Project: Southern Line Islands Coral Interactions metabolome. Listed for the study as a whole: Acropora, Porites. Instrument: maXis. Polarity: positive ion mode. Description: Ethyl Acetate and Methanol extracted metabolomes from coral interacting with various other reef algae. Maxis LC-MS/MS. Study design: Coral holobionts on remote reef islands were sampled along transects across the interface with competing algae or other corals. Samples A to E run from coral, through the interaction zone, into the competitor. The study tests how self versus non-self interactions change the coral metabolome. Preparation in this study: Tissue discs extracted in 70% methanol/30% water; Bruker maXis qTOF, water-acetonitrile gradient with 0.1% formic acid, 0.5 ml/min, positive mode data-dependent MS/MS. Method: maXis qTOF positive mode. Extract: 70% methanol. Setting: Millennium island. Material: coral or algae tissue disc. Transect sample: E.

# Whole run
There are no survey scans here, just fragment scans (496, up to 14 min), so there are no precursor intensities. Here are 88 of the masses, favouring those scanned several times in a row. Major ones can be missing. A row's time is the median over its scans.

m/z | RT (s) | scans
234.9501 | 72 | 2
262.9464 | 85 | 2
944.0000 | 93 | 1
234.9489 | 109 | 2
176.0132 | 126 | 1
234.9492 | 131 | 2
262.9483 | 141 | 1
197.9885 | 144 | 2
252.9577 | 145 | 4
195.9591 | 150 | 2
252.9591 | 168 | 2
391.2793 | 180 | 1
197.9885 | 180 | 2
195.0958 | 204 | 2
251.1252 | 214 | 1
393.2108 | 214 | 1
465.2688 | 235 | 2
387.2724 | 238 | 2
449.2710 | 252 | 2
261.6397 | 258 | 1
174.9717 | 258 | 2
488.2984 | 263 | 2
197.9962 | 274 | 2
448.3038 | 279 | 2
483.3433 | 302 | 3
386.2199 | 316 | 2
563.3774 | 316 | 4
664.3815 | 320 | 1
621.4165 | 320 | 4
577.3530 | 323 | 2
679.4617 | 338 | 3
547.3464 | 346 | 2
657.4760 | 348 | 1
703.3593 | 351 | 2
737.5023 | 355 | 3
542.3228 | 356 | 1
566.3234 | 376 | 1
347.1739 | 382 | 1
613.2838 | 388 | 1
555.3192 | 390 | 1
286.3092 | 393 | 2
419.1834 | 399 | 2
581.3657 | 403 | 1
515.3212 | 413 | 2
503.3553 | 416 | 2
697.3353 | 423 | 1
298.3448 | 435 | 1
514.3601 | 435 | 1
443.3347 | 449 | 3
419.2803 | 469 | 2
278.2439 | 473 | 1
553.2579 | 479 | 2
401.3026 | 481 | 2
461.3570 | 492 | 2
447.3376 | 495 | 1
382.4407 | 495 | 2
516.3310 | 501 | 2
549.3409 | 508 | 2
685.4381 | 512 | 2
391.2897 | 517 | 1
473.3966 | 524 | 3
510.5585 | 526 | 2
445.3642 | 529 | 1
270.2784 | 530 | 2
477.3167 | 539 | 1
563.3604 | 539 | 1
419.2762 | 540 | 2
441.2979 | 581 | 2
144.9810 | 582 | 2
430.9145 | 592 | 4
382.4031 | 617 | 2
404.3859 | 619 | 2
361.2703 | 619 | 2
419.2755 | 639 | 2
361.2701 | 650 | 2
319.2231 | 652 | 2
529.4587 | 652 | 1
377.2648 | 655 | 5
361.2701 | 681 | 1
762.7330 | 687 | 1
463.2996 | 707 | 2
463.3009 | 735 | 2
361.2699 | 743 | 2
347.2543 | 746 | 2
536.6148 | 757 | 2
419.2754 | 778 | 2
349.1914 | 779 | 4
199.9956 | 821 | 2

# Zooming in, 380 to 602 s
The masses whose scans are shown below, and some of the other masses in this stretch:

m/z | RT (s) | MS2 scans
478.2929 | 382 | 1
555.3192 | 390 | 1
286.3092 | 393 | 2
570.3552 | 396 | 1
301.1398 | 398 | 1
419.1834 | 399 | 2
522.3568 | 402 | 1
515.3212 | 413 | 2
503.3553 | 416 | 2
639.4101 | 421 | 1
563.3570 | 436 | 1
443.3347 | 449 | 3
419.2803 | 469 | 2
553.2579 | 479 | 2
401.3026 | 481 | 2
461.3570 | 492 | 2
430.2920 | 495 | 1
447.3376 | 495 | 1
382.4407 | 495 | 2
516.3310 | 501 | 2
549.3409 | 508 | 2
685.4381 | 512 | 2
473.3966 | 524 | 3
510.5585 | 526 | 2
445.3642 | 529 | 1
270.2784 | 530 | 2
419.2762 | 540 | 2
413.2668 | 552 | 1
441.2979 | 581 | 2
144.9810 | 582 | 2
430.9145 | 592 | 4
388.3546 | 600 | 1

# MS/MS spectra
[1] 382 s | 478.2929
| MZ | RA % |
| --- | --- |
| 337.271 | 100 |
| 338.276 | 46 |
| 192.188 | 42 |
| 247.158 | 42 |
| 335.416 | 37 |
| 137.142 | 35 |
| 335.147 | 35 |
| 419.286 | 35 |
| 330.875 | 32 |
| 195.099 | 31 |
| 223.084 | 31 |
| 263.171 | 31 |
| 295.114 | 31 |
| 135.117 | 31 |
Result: Best ion formula, uncertain: C23H45NO7P+.

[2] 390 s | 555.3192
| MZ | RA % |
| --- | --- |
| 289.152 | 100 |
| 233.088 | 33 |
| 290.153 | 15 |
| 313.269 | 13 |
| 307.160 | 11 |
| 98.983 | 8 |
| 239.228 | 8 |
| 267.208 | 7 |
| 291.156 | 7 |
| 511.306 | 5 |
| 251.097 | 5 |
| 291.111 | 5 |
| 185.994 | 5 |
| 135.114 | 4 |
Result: Best ion formula, uncertain: C24H54NaO8P2+. This scan alone may not settle the call.
Peak assignments:
  289.152: C12H27NaO4P+

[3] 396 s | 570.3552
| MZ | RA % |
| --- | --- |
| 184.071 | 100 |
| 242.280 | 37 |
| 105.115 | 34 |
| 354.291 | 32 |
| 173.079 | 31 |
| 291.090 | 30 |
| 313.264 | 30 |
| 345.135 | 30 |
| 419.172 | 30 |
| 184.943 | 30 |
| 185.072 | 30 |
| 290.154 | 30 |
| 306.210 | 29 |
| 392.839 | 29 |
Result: Best ion formula, uncertain: C30H53NO7P+.
Peak assignments:
  173.079: C8H13O4+
  184.071: C5H15NO4P+

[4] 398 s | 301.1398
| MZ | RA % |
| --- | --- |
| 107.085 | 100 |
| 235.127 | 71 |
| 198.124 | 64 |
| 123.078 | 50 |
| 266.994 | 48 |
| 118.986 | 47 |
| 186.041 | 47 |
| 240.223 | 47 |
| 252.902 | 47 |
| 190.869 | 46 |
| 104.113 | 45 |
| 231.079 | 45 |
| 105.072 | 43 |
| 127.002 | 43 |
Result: Best ion formula, uncertain: C16H22NaO4+. Another ion of the same compound would help confirm this. Much of the strong signal is not assigned to this ion.

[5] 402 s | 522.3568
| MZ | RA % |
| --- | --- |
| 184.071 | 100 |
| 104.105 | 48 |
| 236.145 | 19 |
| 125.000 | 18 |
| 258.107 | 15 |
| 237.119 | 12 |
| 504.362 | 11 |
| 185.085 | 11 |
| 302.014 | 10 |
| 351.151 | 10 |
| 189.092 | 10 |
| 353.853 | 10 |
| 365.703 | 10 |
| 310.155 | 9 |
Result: Best ion formula, uncertain: C26H53NO7P+. Class: Glycerophospholipids.
Peak assignments:
  104.105: C5H14NO+
  125.000: C2H6O4P+
  184.071: C5H15NO4P+
  189.092: C12H13O2+
  236.145: C17H18N+

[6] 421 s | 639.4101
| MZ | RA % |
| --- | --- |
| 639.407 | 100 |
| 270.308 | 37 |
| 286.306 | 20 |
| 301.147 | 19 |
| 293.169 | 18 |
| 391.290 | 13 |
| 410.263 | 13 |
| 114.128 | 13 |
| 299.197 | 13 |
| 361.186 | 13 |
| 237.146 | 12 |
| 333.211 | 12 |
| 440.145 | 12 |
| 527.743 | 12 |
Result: Best ion formula, uncertain: C33H60NaO10+. Another ion of the same compound would help confirm this.

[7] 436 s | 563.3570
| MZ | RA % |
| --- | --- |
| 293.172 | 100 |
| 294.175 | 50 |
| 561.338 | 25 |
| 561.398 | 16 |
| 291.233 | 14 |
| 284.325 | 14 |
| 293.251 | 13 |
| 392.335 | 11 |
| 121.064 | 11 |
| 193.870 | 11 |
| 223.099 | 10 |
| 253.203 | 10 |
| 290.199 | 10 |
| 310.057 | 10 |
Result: Best ion formula, uncertain: C30H52NaO8+. This scan alone may not settle the call.

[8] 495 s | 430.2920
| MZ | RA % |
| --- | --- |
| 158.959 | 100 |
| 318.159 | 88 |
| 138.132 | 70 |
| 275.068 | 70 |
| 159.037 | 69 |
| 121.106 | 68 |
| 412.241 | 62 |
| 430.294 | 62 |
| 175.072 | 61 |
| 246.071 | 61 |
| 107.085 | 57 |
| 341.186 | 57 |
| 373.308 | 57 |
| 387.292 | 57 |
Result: Best ion formula, uncertain: C24H41NNaO4+. Another ion of the same compound would help confirm this. Much of the strong signal is not assigned to this ion.

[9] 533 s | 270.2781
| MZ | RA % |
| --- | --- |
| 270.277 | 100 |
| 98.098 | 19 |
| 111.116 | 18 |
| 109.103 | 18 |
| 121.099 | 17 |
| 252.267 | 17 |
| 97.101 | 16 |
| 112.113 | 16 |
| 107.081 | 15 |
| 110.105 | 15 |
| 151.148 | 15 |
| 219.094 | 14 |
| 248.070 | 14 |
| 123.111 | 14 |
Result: Best ion formula, uncertain: C17H36NO+.

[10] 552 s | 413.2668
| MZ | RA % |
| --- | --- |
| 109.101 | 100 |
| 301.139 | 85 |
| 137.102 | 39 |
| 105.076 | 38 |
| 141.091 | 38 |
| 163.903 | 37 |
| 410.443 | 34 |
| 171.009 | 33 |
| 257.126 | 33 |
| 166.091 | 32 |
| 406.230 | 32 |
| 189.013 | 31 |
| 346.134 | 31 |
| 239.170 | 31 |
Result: Best ion formula, uncertain: C24H38NaO4+. Much of the strong signal is not assigned to this ion.

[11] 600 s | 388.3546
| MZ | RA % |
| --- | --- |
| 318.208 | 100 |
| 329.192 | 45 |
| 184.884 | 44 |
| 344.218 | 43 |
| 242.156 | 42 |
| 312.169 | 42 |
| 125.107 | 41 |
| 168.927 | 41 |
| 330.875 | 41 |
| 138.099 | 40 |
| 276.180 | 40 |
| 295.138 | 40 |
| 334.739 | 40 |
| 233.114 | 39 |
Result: Best ion formula, uncertain: C24H47NNaO+. Another ion of the same compound would help confirm this. Much of the strong signal is not assigned to this ion.

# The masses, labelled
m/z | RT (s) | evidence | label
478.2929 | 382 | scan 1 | tentatively C23H45NO7P+
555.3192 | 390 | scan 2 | tentatively C24H54NaO8P2+
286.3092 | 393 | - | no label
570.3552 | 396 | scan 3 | tentatively C30H53NO7P+
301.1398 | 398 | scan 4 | tentatively C16H22NaO4+ (the spectrum may be mixed)
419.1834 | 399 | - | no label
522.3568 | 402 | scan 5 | tentatively C26H53NO7P+
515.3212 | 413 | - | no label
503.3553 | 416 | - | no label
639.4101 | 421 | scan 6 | tentatively C33H60NaO10+
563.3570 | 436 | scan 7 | tentatively C30H52NaO8+
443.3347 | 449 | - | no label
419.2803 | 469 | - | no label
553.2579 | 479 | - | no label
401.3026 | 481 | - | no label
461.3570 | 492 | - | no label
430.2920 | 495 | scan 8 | tentatively C24H41NNaO4+ (the spectrum may be mixed)
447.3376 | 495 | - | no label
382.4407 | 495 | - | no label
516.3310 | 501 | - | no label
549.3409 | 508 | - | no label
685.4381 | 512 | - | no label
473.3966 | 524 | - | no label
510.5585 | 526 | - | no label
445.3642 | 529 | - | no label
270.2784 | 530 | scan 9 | tentatively C17H36NO+
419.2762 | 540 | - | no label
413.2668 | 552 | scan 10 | tentatively C24H38NaO4+ (the spectrum may be mixed)
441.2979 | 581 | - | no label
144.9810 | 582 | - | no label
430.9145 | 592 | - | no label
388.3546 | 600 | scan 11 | tentatively C24H47NNaO+ (the spectrum may be mixed)